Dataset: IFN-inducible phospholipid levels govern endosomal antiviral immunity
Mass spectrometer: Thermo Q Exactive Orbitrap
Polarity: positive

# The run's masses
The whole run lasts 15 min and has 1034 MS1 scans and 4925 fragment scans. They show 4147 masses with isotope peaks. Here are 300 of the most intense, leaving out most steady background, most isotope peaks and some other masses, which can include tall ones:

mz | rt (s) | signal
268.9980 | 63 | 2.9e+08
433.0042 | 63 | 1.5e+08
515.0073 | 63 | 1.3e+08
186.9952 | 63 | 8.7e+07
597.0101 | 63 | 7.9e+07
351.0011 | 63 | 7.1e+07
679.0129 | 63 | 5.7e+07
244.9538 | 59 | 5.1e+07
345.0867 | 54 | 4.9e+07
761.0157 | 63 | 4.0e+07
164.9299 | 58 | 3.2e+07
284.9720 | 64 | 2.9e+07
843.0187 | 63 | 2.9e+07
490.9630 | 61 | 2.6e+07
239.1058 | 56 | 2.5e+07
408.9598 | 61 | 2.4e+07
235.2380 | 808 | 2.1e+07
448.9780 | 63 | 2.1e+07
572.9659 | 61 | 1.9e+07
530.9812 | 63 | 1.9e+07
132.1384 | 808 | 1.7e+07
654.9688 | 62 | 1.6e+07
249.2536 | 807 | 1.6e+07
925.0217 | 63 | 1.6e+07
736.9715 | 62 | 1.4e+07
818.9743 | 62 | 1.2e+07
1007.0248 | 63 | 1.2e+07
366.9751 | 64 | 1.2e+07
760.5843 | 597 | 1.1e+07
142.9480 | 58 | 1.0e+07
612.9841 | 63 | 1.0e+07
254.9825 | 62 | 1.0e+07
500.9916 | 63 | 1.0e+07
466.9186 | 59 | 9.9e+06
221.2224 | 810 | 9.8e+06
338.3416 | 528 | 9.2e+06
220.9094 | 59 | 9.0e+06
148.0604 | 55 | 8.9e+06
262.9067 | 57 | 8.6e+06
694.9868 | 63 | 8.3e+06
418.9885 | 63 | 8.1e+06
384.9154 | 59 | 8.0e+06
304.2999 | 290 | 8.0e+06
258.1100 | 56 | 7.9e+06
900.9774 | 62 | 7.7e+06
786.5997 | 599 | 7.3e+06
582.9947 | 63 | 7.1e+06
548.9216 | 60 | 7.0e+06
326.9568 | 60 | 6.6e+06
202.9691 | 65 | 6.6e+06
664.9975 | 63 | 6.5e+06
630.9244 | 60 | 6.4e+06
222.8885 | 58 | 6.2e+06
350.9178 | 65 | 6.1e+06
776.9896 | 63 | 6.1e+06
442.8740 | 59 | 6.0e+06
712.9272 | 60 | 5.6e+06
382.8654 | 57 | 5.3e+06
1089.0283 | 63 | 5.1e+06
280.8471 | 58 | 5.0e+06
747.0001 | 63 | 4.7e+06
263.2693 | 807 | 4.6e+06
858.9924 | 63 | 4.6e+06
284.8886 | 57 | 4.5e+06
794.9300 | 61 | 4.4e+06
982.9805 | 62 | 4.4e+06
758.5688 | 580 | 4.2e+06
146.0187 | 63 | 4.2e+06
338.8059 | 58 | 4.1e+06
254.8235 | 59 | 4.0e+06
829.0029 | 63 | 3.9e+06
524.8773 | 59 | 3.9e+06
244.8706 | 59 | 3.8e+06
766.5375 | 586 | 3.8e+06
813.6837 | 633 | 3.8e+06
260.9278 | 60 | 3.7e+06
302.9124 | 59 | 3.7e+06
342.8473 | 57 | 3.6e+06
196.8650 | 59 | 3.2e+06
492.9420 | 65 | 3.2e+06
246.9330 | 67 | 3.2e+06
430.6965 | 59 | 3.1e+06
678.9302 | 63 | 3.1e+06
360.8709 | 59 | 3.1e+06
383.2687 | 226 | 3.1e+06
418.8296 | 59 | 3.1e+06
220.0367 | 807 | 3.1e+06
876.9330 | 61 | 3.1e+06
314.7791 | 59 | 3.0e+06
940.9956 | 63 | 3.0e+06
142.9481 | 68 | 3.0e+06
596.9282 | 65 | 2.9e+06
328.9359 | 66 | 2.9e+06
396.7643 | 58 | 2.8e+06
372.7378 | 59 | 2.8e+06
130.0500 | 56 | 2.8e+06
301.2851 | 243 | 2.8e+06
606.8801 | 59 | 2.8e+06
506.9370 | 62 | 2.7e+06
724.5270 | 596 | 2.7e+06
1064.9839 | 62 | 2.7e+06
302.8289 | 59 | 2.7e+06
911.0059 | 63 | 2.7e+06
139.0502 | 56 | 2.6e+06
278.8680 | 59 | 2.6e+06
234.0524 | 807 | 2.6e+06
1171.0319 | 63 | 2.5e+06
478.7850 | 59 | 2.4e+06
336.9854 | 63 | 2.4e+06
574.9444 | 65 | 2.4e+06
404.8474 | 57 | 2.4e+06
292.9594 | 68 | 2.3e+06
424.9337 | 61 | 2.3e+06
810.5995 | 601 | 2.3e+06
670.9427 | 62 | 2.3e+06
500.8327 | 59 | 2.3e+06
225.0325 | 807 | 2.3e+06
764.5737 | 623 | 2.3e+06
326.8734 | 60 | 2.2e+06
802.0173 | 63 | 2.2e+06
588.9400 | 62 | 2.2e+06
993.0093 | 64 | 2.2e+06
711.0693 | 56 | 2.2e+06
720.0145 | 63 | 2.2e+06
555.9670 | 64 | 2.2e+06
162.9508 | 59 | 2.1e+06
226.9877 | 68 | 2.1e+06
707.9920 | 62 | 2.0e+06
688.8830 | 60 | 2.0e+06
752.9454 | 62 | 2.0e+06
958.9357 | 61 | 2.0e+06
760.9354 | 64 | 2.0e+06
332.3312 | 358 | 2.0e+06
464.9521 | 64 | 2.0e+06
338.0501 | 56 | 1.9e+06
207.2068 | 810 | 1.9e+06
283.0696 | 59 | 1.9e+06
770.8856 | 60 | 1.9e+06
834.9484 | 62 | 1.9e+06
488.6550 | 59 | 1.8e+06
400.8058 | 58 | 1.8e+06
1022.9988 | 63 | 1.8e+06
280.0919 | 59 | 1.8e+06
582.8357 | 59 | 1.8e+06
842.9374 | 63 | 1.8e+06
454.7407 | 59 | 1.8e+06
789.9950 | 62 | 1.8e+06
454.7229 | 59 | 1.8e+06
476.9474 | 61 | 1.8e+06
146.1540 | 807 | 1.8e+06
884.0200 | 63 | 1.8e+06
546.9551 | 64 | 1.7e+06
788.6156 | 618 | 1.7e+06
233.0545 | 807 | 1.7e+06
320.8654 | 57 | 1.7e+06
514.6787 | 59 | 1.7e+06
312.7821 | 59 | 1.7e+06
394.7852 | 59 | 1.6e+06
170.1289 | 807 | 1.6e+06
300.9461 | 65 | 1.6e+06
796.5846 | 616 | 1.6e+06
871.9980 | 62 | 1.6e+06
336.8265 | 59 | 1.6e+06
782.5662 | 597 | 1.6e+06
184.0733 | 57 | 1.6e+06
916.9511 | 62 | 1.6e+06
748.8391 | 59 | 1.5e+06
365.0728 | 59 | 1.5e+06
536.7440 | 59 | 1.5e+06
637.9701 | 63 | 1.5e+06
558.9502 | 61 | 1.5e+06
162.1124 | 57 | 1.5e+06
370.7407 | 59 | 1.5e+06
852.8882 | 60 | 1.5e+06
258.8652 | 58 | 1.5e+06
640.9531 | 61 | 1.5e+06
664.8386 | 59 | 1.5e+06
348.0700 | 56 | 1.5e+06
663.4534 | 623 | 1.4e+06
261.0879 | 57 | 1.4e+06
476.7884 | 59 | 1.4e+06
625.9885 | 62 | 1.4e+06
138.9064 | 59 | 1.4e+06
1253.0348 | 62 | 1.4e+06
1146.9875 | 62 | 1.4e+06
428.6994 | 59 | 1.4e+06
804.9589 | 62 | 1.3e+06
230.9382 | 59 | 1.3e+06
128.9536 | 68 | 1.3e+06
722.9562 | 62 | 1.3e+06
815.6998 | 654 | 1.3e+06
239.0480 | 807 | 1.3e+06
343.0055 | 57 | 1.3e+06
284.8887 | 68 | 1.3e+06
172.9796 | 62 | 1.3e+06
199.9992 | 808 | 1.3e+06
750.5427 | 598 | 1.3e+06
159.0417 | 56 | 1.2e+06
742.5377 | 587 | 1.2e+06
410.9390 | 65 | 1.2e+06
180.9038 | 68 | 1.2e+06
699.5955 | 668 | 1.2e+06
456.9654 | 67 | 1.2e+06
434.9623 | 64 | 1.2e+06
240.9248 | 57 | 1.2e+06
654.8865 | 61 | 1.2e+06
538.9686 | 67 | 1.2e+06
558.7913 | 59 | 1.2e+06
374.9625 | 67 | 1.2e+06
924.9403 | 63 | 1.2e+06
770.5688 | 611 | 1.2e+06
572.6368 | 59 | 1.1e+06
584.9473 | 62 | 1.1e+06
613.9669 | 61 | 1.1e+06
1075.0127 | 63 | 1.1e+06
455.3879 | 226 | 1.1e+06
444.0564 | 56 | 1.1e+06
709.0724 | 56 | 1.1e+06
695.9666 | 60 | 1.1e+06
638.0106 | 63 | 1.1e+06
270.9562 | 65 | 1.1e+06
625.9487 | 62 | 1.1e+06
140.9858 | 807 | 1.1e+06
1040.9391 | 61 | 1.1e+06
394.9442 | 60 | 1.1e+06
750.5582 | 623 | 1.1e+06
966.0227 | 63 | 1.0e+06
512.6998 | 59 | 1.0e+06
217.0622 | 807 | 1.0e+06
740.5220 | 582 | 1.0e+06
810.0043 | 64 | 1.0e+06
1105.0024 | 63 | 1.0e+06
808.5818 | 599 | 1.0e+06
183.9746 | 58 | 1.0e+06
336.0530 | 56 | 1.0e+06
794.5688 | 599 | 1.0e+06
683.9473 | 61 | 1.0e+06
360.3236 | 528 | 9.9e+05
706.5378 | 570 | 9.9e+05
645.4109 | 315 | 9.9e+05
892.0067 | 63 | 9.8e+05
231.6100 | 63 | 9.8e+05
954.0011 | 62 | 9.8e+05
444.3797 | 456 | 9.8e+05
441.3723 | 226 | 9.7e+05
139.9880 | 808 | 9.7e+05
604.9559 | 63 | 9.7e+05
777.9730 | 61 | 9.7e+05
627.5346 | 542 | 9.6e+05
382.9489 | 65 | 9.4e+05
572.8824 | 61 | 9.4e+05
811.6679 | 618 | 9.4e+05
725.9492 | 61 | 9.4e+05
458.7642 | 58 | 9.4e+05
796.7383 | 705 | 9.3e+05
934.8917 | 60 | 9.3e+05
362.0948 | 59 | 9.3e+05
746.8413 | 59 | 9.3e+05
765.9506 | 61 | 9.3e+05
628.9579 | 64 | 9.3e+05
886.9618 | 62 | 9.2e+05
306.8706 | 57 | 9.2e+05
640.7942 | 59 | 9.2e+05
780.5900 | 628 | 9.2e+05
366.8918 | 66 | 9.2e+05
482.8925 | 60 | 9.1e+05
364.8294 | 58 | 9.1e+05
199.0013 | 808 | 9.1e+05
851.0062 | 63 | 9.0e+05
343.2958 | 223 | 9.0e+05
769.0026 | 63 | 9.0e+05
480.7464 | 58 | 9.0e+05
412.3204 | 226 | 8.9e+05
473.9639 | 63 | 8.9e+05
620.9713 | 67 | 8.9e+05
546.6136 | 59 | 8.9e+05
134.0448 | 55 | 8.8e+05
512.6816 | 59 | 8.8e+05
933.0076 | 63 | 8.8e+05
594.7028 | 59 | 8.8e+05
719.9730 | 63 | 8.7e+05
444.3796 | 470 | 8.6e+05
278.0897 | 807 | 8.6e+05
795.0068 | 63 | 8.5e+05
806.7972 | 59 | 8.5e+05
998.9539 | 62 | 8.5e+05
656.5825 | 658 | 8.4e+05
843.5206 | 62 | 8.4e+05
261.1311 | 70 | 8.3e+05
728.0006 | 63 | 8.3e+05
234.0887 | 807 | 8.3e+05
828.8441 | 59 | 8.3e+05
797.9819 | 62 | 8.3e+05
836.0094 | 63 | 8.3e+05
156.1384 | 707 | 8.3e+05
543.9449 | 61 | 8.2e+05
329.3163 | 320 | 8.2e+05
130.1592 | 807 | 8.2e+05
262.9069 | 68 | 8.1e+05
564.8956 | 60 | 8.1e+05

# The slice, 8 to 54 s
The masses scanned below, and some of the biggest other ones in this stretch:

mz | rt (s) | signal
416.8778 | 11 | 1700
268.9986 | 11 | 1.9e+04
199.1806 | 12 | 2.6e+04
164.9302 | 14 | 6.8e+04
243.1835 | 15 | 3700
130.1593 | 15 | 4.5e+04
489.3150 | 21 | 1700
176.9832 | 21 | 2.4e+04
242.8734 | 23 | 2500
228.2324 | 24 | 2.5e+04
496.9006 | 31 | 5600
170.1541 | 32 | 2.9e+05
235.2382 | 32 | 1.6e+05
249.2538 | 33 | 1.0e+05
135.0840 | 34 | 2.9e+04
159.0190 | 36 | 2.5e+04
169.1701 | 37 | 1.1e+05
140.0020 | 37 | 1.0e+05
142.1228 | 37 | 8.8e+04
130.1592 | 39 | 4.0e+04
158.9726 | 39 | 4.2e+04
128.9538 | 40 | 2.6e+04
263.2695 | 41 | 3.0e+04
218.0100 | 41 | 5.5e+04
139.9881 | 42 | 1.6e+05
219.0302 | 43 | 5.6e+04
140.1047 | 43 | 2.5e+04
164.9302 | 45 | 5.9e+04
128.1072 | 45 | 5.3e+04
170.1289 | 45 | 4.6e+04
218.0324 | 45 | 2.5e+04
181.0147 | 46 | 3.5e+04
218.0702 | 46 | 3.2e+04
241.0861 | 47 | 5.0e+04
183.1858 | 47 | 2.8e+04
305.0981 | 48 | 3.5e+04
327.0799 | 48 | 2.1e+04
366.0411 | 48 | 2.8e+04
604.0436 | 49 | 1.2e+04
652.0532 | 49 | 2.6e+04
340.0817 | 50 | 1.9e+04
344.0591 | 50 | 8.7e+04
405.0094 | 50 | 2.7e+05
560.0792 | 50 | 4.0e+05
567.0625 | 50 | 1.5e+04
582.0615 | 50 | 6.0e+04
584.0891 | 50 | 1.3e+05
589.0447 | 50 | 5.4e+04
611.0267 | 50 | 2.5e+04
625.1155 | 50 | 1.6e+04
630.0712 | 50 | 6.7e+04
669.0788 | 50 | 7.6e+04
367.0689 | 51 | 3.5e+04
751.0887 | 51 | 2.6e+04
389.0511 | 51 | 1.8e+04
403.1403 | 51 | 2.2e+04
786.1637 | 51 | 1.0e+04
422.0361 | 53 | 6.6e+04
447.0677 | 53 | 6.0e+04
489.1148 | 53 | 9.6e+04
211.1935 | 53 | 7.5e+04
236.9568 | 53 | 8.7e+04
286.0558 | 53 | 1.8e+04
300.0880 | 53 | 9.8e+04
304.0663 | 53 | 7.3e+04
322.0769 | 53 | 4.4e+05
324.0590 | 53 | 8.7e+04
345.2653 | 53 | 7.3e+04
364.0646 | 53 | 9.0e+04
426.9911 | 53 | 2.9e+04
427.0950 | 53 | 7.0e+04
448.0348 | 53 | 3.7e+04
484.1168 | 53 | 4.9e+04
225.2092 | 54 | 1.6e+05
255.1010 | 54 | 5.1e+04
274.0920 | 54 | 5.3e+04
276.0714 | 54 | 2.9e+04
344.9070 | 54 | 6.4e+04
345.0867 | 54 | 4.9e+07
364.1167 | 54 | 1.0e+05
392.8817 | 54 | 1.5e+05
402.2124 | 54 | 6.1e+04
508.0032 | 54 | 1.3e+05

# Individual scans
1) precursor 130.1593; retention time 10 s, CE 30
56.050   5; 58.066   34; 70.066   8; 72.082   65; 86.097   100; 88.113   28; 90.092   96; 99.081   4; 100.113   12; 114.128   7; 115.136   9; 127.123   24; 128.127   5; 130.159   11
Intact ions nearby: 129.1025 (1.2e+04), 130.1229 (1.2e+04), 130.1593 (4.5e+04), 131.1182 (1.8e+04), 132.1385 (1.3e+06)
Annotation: The ion is C8H20N+. Confidence 0.95. Likely class: Organonitrogen compounds.
Peaks:
- m/z 58.066 C3H8N+ (C5H12 lost)
- m/z 72.082 C4H10N+ (C4H10 lost)
- m/z 86.097 C5H12N+ (C3H8 lost)
- m/z 88.113 C5H14N+ (C3H6 lost)
- m/z 100.113 C6H14N+ (C2H6 lost)
- m/z 114.128 C7H16N+ (CH4 lost)
- m/z 130.159 C8H20N+ precursor
Structure candidates for C8H20N [M]+, most likely first:
- diethyl-methyl-propylazanium, CCC[N+](C)(CC)CC (0.06)
- Tetraethylammonium, CC[N+](CC)(CC)CC (0.04)
- not listed (0.90)

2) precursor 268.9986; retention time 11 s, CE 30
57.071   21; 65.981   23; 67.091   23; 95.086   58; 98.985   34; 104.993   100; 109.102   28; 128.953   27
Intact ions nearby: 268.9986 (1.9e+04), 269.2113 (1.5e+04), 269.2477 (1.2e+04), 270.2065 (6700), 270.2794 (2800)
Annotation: Unassigned. The spectrum may be mixed.

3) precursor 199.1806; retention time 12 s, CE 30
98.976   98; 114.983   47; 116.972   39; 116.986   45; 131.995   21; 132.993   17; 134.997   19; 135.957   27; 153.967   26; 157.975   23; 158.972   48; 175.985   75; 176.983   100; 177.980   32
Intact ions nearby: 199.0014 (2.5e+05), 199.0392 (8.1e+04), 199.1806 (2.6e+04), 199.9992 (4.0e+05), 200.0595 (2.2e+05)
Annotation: Best ion formula, uncertain: C11H23N2O+. Another ion of the same compound would help confirm this. Much of the strong signal is not assigned to this ion. The spectrum may be mixed.

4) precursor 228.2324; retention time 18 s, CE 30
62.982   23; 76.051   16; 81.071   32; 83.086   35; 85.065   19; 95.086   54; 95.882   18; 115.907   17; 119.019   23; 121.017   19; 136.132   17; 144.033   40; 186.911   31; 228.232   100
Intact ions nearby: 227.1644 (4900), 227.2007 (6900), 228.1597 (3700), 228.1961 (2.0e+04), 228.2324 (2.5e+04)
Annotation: Best ion formula, uncertain: C14H30NO+. The spectrum may be mixed.

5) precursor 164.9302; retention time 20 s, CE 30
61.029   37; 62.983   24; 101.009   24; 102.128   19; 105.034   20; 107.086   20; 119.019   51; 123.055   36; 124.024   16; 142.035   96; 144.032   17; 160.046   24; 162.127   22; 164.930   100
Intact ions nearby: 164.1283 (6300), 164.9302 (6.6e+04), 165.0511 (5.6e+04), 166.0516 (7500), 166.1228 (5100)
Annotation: No annotation. The spectrum may be mixed.

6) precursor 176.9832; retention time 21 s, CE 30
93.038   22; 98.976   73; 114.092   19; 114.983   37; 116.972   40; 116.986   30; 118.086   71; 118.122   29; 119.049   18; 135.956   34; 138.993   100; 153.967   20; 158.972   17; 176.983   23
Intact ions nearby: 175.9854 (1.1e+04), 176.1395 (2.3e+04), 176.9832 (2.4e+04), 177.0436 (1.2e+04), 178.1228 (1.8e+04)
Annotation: Unknown. The spectrum may be mixed.

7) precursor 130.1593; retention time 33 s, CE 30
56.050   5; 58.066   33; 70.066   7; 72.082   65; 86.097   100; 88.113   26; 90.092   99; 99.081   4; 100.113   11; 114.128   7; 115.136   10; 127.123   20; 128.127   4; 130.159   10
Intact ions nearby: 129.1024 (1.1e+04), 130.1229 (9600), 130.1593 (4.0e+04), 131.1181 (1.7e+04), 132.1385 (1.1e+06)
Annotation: The ion is C8H20N+. Confidence 0.95. Likely class: Organonitrogen compounds.
Peaks:
- m/z 58.066 C3H8N+ (C5H12 lost)
- m/z 72.082 C4H10N+ (C4H10 lost)
- m/z 86.097 C5H12N+ (C3H8 lost)
- m/z 88.113 C5H14N+ (C3H6 lost)
- m/z 100.113 C6H14N+ (C2H6 lost)
- m/z 114.128 C7H16N+ (CH4 lost)
- m/z 130.159 C8H20N+ precursor
Structure candidates for C8H20N [M]+, most likely first:
- diethyl-methyl-propylazanium, CCC[N+](C)(CC)CC (0.06)
- Tetraethylammonium, CC[N+](CC)(CC)CC (0.04)
- not listed (0.90)

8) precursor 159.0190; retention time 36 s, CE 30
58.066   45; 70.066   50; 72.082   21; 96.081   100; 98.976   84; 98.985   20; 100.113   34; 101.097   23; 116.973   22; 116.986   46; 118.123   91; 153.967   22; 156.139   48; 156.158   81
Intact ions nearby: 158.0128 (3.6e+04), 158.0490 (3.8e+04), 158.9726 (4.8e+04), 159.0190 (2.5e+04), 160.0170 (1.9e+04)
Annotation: Not annotated. The spectrum may be mixed.

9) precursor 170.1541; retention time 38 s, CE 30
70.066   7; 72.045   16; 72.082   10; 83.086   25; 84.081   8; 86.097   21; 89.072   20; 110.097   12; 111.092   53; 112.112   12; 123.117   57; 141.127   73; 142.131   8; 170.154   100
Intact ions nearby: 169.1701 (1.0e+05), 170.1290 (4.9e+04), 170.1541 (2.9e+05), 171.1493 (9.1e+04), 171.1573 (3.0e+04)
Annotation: Ion C10H20NO+, likely [M+H]+ of C10H19NO; structure open. Confidence 0.81.
Peaks:
- m/z 70.066 C4H8N+ (C6H12O lost)
- m/z 72.045 C3H6NO+ (C7H14 lost)
- m/z 72.082 C4H10N+ (C6H10O lost)
- m/z 83.086 C6H11+ (C4H9NO lost)
- m/z 84.081 C5H10N+ (C5H10O lost)
- m/z 86.097 C5H12N+ (C5H8O lost)
- m/z 110.097 C7H12N+ (C3H8O lost)
- m/z 112.112 C7H14N+ (C3H6O lost)
- m/z 123.117 C9H15+ (CH5NO lost)
- m/z 141.127 C9H17O+ (CH3N lost)
- m/z 170.154 C10H20NO+ precursor

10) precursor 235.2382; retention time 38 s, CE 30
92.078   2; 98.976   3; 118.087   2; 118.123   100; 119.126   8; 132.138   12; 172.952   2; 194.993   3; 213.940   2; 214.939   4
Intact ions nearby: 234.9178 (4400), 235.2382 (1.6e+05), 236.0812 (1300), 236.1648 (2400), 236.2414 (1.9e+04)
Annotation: The ion at 118.123 would be the monomer if this is a proton-bound dimer. Small ions: 132.138 C7H18NO+, 118.123 C6H16NO+.

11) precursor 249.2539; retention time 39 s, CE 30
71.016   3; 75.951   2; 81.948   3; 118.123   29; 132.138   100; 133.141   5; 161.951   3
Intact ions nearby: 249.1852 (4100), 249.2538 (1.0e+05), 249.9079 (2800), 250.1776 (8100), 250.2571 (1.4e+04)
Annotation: Small ions: 132.138 C7H18NO+, 118.123 C6H16NO+.

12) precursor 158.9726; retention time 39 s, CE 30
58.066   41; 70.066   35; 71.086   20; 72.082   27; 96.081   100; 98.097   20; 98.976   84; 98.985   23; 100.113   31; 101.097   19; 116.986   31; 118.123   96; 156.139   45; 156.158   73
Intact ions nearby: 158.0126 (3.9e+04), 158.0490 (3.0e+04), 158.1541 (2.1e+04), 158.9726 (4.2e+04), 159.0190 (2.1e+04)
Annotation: Unassigned. The spectrum may be mixed.

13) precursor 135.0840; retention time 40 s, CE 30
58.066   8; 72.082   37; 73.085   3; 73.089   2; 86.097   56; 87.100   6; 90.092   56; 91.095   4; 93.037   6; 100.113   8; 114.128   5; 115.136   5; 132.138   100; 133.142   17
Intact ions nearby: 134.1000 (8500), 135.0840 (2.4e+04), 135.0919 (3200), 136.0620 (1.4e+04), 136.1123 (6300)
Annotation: No annotation.

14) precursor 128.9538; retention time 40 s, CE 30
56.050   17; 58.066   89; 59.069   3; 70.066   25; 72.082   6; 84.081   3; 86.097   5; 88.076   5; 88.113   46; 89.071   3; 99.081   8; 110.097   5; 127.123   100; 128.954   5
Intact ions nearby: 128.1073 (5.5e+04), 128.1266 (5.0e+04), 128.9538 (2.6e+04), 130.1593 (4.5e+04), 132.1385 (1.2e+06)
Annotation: Not annotated.

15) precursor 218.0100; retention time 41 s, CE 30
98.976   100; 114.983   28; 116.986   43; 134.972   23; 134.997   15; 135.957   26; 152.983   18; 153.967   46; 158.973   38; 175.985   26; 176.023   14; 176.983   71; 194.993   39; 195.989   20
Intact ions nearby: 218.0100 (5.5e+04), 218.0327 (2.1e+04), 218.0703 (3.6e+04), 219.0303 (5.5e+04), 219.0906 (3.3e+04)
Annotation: Likely inorganic or metal-containing ion. Confidence 0.80. The spectrum may be mixed.

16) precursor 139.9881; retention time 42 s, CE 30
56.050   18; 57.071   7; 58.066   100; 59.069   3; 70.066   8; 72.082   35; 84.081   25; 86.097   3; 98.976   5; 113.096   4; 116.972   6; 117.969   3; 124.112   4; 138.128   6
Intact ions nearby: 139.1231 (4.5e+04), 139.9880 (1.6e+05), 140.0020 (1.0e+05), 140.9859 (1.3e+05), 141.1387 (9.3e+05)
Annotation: No confident match or formula. The spectrum may be mixed.

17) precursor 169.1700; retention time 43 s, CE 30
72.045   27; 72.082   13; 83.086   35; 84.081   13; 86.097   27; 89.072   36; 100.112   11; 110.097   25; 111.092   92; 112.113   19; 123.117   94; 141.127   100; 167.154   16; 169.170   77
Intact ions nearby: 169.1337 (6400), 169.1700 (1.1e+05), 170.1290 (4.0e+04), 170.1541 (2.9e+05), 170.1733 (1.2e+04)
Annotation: Best ion formula, uncertain: C10H21N2+. Confidence 0.56.
Peaks:
- m/z 72.082 C4H10N+ (C6H11N lost)
- m/z 83.086 C6H11+ (C4H10N2 lost)
- m/z 84.081 C5H10N+ (C5H11N lost)
- m/z 86.097 C5H12N+ (C5H9N lost)
- m/z 100.112 C6H14N+ (C4H7N lost)
- m/z 110.097 C7H12N+ (C3H9N lost)
- m/z 111.092 C6H11N2+ (C4H10 lost)
- m/z 112.113 C7H14N+ (C3H7N lost)
- m/z 123.117 C9H15+ (CH6N2 lost)
- m/z 169.170 C10H21N2+ precursor

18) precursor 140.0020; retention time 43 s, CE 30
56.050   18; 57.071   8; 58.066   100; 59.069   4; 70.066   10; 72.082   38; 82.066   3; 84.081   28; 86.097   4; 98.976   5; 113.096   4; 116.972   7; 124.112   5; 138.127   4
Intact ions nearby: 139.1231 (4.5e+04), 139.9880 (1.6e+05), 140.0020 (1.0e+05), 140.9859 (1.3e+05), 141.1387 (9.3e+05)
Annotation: No confident match or formula. The spectrum may be mixed.

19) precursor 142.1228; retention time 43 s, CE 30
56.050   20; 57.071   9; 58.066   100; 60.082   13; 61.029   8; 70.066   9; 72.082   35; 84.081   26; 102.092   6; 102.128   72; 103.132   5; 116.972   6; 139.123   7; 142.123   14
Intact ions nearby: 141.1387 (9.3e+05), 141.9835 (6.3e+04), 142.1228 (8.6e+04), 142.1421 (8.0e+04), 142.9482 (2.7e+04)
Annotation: Ion C8H16NO+, likely [M+H]+ of C8H15NO; structure open. Confidence 0.80. The spectrum may be mixed.
Peaks:
- m/z 56.050 C3H6N+ (C5H10O lost)
- m/z 57.071 C4H9+ (C4H7NO lost)
- m/z 58.066 C3H8N+ (C5H8O lost)
- m/z 60.082 C3H10N+ (C5H6O lost)
- m/z 70.066 C4H8N+ (C4H8O lost)
- m/z 72.082 C4H10N+ (C4H6O lost)
- m/z 84.081 C5H10N+ (C3H6O lost)
- m/z 102.092 C5H12NO+ (C3H4 lost)
- m/z 142.123 C8H16NO+ precursor

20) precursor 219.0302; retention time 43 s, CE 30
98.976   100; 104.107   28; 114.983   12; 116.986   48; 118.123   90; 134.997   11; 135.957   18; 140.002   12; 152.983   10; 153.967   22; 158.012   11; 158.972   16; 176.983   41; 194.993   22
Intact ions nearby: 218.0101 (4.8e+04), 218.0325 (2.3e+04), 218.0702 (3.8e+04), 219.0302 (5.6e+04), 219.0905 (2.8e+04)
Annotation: Losses from the precursor: C3H6 to 176.983. The spectrum may be mixed.

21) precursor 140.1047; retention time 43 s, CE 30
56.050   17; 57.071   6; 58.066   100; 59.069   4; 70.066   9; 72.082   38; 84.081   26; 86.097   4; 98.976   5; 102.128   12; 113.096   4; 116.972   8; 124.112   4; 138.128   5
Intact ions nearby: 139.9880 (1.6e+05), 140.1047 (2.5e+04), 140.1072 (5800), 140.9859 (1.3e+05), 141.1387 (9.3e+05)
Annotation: Best ion formula, uncertain: C6H15NNaO+. Confidence 0.79. The spectrum may be mixed.
Peaks:
- m/z 56.050 C3H6N+
- m/z 57.071 C4H9+ (C2H6NNaO lost)
- m/z 58.066 C3H8N+ (C3H7NaO lost)
- m/z 70.066 C4H8N+
- m/z 72.082 C4H10N+ (C2H5NaO lost)
- m/z 84.081 C5H10N+
- m/z 86.097 C5H12N+ (CH3NaO lost)
Structure candidates for C6H15NO [M+Na]+, most likely first:
- N,N-Diethylethanolamine, CCN(CC)CCO (0.10)
- not listed (0.90)

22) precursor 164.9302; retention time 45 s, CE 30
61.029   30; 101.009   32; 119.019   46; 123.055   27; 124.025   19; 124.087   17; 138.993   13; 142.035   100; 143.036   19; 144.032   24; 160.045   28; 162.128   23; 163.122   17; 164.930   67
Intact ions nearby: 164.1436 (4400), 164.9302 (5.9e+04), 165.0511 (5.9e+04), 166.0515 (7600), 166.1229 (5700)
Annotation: Not annotated. The spectrum may be mixed.

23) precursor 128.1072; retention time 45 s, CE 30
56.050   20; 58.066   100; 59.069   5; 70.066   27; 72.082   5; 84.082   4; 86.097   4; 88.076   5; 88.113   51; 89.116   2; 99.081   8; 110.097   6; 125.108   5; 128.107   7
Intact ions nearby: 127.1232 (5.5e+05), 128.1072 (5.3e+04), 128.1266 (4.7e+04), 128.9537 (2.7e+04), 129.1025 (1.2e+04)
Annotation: Ion C7H14NO+, likely [M+H]+ of C7H13NO; structure open. Confidence 0.86. The spectrum may be mixed.
Peaks:
- m/z 56.050 C3H6N+ (C4H8O lost)
- m/z 58.066 C3H8N+ (C4H6O lost)
- m/z 70.066 C4H8N+ (C3H6O lost)
- m/z 72.082 C4H10N+ (C3H4O lost)
- m/z 84.082 C5H10N+ (C2H4O lost)
- m/z 86.097 C5H12N+ (C2H2O lost)
- m/z 88.076 C4H10NO+ (C3H4 lost)
- m/z 99.081 C6H11O+ (CH3N lost)
- m/z 110.097 C7H12N+ (H2O lost)
- m/z 128.107 C7H14NO+ precursor

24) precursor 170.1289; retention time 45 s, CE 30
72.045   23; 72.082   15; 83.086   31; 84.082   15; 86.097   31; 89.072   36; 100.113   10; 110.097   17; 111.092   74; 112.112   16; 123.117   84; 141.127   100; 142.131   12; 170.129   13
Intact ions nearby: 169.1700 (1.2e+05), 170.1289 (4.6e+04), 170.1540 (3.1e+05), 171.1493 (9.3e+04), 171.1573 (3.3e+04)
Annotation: Best ion formula, uncertain: C8H16N3O+. Confidence 0.59. The spectrum may be mixed.
Peaks:
- m/z 72.045 C3H6NO+ (C5H10N2 lost)
- m/z 72.082 C4H10N+ (C4H6N2O lost)
- m/z 83.086 C6H11+ (C2H5N3O lost)
- m/z 84.082 C5H10N+ (C3H6N2O lost)
- m/z 86.097 C5H12N+ (C3H4N2O lost)
- m/z 89.072 C3H9N2O+ (C5H7N lost)
- m/z 100.113 C6H14N+ (C2H2N2O lost)
- m/z 110.097 C7H12N+ (CH4N2O lost)
- m/z 111.092 C6H11N2+ (C2H5NO lost)
- m/z 112.112 C7H14N+ (CH2N2O lost)
- m/z 170.129 C8H16N3O+ precursor

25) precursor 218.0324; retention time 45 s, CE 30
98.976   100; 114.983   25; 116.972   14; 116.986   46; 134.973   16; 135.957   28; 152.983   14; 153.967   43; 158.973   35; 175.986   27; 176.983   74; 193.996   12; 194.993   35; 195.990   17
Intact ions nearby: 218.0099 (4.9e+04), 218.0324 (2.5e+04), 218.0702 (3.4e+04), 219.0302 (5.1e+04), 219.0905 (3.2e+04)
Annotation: Likely inorganic or metal-containing ion. Confidence 0.80. The spectrum may be mixed.

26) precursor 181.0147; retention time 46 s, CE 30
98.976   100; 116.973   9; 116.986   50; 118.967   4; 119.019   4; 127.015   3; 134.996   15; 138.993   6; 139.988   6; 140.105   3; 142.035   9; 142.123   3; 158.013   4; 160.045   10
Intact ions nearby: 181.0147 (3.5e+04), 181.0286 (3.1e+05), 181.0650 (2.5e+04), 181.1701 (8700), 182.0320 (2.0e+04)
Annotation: Probably not a sample metabolite as such: calcium adduct ion, CaC5H10O3Na+. Confidence 0.65. The spectrum may be mixed.

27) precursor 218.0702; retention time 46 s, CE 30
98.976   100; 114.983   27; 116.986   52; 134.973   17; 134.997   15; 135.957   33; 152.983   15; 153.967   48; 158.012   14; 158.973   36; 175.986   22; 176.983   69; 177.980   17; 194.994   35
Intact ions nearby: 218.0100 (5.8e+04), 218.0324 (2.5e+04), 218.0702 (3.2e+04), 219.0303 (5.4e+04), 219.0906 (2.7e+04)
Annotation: Unassigned. The spectrum may be mixed.

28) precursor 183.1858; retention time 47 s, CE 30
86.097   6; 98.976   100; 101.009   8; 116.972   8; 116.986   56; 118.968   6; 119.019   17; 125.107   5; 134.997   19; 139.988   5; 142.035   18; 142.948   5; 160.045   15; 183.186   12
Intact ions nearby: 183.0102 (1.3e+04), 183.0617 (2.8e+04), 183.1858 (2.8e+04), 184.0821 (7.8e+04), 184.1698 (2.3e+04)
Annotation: Best ion formula, uncertain: C11H23N2+. This spectrum alone may not be enough to confirm it. Much of the strong signal is not assigned to this ion. The spectrum may be mixed.

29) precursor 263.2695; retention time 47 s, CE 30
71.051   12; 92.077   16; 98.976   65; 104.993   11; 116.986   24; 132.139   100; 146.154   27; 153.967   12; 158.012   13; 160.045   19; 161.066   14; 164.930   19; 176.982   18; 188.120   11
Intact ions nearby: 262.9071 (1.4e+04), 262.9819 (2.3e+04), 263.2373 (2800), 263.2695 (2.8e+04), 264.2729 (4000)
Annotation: Best ion formula, uncertain: C14H35N2O2+. Much of the strong signal is not assigned to this ion. The spectrum may be mixed.

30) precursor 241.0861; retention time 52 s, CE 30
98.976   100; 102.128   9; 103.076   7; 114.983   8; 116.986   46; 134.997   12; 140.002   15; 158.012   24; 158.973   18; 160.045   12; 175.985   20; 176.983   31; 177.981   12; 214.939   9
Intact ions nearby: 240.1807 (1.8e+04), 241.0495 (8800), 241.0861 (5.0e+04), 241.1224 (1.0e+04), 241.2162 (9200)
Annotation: Small ions: 103.076 C5H11O2+, 102.128 C6H16N+. The spectrum may be mixed.

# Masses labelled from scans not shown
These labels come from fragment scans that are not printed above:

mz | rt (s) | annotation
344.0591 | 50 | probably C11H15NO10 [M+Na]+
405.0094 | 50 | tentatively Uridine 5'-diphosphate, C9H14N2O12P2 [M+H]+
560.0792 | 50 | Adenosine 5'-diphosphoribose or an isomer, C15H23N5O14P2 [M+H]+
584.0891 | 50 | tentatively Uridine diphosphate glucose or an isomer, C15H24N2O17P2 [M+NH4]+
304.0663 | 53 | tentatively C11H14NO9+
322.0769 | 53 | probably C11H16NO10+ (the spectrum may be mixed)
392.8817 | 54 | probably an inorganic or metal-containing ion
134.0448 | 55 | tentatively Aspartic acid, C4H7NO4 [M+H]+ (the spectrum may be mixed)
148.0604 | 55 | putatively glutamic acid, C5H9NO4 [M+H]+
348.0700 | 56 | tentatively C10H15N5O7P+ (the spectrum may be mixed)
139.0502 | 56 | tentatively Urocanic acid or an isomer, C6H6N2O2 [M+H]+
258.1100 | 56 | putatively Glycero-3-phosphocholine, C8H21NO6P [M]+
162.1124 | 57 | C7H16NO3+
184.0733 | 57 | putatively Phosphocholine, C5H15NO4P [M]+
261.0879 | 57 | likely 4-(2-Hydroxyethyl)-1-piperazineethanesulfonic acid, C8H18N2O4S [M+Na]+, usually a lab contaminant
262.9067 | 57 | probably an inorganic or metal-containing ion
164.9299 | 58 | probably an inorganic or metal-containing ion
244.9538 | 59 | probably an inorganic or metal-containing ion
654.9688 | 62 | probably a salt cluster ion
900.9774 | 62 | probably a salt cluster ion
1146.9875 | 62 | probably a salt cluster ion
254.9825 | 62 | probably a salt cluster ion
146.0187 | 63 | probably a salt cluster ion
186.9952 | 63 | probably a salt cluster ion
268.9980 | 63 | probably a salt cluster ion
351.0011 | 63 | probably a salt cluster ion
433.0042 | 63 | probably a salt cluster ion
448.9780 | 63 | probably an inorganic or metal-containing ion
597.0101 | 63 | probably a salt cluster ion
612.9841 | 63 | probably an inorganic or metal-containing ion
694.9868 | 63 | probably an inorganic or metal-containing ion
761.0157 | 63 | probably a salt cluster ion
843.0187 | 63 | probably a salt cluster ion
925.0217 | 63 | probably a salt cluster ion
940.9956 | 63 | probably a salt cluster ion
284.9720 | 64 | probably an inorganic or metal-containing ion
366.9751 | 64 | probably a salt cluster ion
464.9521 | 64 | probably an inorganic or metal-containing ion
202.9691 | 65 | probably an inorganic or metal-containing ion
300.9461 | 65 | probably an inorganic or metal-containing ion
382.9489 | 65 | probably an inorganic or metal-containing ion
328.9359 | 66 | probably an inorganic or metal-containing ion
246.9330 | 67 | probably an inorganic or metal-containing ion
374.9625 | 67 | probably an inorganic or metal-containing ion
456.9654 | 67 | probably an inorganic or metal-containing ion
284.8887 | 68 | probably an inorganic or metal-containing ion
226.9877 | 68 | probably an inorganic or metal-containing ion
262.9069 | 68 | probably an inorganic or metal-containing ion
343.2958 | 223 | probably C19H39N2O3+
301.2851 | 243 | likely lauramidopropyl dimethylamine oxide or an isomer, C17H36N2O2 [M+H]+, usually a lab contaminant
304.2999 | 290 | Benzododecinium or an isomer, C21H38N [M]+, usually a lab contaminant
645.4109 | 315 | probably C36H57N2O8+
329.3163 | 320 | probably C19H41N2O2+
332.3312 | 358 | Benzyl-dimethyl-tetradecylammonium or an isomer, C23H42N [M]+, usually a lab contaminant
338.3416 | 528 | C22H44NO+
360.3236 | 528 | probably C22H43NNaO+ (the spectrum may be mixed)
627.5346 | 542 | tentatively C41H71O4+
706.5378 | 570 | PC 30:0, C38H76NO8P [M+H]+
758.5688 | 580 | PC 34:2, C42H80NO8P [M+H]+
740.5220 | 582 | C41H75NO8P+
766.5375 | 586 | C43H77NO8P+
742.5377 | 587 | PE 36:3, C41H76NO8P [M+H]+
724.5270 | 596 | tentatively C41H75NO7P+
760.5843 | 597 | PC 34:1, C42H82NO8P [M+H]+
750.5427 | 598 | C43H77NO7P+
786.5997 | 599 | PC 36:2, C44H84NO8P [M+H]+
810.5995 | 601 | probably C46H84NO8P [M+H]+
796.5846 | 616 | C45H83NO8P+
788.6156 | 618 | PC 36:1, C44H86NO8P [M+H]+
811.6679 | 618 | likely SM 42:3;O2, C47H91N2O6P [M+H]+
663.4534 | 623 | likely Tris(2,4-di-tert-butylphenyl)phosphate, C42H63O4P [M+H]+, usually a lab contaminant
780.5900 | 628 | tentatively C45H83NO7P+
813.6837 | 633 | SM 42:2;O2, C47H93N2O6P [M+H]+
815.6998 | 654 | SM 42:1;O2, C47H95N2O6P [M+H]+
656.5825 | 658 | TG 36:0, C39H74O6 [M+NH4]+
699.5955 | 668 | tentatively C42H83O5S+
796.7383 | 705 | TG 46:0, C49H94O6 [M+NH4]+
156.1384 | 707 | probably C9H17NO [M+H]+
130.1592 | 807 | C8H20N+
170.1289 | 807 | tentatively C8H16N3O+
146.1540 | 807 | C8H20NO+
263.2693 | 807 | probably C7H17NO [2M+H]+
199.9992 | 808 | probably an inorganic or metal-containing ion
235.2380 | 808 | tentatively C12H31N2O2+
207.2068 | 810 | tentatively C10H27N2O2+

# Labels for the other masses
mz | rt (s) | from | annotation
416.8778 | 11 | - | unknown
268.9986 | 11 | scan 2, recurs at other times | unknown (perhaps background, or a peak's tail)
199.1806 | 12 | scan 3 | tentatively C11H23N2O+ (the spectrum may be mixed)
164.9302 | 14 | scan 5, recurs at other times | unknown (perhaps background, or a peak's tail)
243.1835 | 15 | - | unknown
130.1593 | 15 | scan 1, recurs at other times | C8H20N+ (perhaps background, or a peak's tail)
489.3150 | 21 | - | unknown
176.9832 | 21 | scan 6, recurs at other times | unknown (perhaps background, or a peak's tail)
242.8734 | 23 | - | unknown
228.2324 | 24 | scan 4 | tentatively C14H30NO+ (the spectrum may be mixed)
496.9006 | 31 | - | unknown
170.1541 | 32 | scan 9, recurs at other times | probably C10H19NO [M+H]+ (perhaps background, or a peak's tail)
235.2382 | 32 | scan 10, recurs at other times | unknown (perhaps background, or a peak's tail)
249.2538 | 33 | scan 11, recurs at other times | unknown (perhaps background, or a peak's tail)
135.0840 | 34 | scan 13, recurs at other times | unknown (perhaps background, or a peak's tail)
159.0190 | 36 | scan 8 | unknown
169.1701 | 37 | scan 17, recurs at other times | tentatively C10H21N2+ (perhaps background, or a peak's tail)
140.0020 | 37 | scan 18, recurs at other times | unknown (perhaps background, or a peak's tail)
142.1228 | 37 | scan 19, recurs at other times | probably C8H15NO [M+H]+ (the spectrum may be mixed) (perhaps background, or a peak's tail)
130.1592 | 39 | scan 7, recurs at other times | C8H20N+ (perhaps background, or a peak's tail)
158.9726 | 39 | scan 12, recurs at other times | unknown (perhaps background, or a peak's tail)
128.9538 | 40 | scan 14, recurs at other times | unknown (perhaps background, or a peak's tail)
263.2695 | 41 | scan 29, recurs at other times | tentatively C14H35N2O2+ (the spectrum may be mixed) (perhaps background, or a peak's tail)
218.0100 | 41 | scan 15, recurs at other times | probably an inorganic or metal-containing ion (perhaps background, or a peak's tail)
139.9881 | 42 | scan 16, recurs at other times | unknown (perhaps background, or a peak's tail)
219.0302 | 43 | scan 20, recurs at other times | unknown (perhaps background, or a peak's tail)
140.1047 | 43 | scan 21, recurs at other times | tentatively C6H15NNaO+ (the spectrum may be mixed) (perhaps background, or a peak's tail)
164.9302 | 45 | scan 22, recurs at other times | unknown (perhaps background, or a peak's tail)
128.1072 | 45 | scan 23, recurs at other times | probably C7H13NO [M+H]+ (the spectrum may be mixed) (perhaps background, or a peak's tail)
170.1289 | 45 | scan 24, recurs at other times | tentatively C8H16N3O+ (the spectrum may be mixed) (perhaps background, or a peak's tail)
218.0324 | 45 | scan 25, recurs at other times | probably an inorganic or metal-containing ion (perhaps background, or a peak's tail)
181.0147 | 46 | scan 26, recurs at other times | probably a calcium adduct ion (perhaps background, or a peak's tail)
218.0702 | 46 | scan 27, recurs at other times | unknown (perhaps background, or a peak's tail)
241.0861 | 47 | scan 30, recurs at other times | unknown (perhaps background, or a peak's tail)
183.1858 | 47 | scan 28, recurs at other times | tentatively C11H23N2+ (the spectrum may be mixed) (perhaps background, or a peak's tail)
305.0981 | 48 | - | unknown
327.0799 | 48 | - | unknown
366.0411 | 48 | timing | probably [M+2Na-H]+ of the molecule that gives 344.0591 (C11H15NO10)
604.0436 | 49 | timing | probably [M+2Na-H]+ of the molecule that gives 560.0792 (Adenosine 5'-diphosphoribose or an isomer)
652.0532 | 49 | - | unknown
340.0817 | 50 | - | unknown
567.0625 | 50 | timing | probably [M+H]+ of the molecule that gives 584.0891 (tentatively Uridine diphosphate glucose or an isomer)
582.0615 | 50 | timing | probably [M+Na]+ of the molecule that gives 560.0792 (Adenosine 5'-diphosphoribose or an isomer)
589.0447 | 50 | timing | probably [M+Na]+ of the molecule that gives 584.0891 (tentatively Uridine diphosphate glucose or an isomer)
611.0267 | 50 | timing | probably [M+2Na-H]+ of the molecule that gives 584.0891 (tentatively Uridine diphosphate glucose or an isomer)
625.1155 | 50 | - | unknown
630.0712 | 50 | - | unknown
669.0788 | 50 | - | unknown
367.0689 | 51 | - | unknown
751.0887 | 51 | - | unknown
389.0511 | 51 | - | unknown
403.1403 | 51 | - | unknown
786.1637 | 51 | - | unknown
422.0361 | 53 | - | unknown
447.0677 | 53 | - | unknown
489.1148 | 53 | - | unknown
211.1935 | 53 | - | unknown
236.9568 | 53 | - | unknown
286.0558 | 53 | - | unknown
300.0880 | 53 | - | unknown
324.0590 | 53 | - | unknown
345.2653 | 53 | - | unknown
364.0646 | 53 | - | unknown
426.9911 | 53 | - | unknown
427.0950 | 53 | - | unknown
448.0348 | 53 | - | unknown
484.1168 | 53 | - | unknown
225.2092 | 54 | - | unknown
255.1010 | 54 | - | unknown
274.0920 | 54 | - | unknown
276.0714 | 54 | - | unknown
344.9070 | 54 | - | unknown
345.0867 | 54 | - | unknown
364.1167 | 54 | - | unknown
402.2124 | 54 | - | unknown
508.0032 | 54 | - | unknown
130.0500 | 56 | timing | probably [M+H-H2O]+ of the molecule that gives 148.0604 (putatively glutamic acid)
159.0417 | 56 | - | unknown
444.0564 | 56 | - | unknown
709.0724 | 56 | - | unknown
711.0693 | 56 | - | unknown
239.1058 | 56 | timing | probably [M+H]+ of the molecule that gives 261.0879 (C8H18N2O4S), usually a lab contaminant
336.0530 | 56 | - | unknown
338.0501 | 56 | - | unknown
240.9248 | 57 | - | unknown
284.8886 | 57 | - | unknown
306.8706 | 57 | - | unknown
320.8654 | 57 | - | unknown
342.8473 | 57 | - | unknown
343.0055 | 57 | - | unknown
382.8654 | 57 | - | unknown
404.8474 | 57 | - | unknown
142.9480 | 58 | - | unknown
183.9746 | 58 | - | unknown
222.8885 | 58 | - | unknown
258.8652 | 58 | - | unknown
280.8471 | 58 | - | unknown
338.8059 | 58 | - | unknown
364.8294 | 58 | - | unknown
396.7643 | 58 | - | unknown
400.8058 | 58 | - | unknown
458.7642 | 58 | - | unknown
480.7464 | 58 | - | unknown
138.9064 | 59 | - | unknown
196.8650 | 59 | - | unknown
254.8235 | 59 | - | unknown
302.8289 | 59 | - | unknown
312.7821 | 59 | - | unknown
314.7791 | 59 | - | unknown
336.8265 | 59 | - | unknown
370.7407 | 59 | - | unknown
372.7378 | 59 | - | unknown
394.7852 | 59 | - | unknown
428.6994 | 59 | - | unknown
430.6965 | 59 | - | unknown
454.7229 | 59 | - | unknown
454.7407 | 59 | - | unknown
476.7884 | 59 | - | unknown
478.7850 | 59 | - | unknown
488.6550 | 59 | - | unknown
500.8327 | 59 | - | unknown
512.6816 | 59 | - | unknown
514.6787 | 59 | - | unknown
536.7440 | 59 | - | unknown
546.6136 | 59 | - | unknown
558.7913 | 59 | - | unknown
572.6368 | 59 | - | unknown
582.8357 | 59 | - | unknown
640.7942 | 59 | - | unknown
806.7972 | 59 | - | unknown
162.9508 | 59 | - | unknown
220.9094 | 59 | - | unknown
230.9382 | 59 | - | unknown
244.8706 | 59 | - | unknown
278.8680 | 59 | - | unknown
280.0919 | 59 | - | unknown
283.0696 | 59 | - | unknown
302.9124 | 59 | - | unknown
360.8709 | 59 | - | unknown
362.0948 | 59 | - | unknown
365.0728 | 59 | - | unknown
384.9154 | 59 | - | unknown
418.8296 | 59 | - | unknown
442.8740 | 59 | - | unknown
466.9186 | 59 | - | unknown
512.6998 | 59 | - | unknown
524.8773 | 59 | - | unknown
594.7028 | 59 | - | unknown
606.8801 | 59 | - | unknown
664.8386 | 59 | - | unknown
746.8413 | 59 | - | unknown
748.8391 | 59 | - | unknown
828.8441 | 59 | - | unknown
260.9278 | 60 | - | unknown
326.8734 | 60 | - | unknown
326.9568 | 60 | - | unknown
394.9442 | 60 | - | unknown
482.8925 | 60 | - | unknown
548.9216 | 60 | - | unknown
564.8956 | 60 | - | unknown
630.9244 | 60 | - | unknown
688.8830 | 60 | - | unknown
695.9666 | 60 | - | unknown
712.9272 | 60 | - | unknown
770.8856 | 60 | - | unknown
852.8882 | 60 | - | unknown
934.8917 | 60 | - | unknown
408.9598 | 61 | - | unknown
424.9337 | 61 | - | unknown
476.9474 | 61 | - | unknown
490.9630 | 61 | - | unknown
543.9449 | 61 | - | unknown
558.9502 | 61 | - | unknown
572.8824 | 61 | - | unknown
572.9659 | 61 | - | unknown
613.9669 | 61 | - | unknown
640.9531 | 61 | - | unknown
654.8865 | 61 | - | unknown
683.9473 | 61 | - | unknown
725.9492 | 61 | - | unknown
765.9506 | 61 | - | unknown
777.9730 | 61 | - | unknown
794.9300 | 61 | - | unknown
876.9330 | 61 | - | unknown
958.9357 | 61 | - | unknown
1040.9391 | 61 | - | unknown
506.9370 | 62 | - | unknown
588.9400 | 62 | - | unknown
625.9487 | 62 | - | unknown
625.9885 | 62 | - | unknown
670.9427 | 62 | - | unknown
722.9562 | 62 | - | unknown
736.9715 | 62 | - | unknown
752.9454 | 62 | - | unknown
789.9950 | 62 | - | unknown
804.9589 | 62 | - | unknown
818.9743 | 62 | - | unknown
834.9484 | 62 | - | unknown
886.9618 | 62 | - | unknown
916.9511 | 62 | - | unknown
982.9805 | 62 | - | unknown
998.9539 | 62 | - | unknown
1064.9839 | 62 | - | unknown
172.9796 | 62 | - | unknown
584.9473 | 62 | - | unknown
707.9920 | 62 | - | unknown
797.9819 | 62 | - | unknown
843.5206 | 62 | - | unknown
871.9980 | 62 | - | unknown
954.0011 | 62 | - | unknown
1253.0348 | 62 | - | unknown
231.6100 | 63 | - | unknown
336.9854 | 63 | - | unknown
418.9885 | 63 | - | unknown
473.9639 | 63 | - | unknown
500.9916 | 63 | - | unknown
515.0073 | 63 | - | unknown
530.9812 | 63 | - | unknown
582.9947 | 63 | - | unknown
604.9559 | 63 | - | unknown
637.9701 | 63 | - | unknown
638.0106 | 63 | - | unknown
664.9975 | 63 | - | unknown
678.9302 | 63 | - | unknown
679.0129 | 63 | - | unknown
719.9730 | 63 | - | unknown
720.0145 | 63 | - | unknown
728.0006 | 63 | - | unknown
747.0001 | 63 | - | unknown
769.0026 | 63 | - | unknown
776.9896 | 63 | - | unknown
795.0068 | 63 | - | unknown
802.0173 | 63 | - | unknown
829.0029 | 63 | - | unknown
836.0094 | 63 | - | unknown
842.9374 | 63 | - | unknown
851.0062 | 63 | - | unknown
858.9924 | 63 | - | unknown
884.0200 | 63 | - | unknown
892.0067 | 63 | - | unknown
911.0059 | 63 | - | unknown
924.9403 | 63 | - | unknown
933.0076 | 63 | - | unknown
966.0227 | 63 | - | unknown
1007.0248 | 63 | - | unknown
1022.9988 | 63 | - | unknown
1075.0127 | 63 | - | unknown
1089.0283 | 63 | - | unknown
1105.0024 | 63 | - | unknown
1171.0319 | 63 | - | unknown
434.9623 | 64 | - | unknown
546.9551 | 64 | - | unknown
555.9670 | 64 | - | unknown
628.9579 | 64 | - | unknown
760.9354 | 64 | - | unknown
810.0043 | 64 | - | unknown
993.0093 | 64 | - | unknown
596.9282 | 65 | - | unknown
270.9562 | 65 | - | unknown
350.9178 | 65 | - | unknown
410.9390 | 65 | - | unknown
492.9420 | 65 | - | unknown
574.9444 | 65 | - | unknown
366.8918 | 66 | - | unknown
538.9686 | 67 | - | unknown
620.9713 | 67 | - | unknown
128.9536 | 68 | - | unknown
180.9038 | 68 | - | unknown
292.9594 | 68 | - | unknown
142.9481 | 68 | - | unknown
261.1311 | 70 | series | likely an ethoxylated polymer, one of a series 44.026 Da apart in neutral mass
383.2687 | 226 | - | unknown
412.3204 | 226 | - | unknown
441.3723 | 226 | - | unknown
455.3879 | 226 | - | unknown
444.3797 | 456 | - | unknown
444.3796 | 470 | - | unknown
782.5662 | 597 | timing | probably [M+Na]+ of the molecule that gives 760.5843 (PC 34:1)
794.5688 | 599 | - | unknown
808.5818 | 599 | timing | probably [M+Na]+ of the molecule that gives 786.5997 (PC 36:2)
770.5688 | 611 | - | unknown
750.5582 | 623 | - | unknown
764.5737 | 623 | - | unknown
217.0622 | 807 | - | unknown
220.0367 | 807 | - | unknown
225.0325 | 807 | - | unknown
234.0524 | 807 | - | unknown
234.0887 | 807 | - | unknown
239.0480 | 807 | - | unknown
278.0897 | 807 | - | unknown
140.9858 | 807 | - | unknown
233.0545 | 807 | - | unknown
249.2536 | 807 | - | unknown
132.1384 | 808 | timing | probably [M+H]+ of the molecule that gives 263.2693 (C7H17NO)
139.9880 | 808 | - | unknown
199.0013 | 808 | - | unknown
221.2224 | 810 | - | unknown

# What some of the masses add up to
- At 50 s, 3 masses probably come from one molecule, Adenosine 5'-diphosphoribose or an isomer (C15H23N5O14P2): 560.0792 [M+H]+, 582.0615 [M+Na]+ and 604.0436 [M+2Na-H]+.
- At 50 s, 4 masses probably come from one molecule, tentatively Uridine diphosphate glucose or an isomer (C15H24N2O17P2): 584.0891 [M+NH4]+, 567.0625 [M+H]+, 589.0447 [M+Na]+ and 611.0267 [M+2Na-H]+.
- At 50 s, 2 masses probably come from one molecule, C11H15NO10: 344.0591 [M+Na]+ and 366.0411 [M+2Na-H]+.
- At 55 s, 2 masses probably come from one molecule, putatively glutamic acid (C5H9NO4): 148.0604 [M+H]+ and 130.0500 [M+H-H2O]+.
- At 57 s, 2 masses probably come from one molecule, likely 4-(2-Hydroxyethyl)-1-piperazineethanesulfonic acid (C8H18N2O4S), usually a lab contaminant: 261.0879 [M+Na]+ and 239.1058 [M+H]+.
- At 597 s, 2 masses probably come from one molecule, PC 34:1 (C42H82NO8P): 760.5843 [M+H]+ and 782.5662 [M+Na]+.
- At 599 s, 2 masses probably come from one molecule, PC 36:2 (C44H84NO8P): 786.5997 [M+H]+ and 808.5818 [M+Na]+.
- At 807 s, 2 masses probably come from one molecule, C7H17NO: 263.2693 [2M+H]+ and 132.1384 [M+H]+.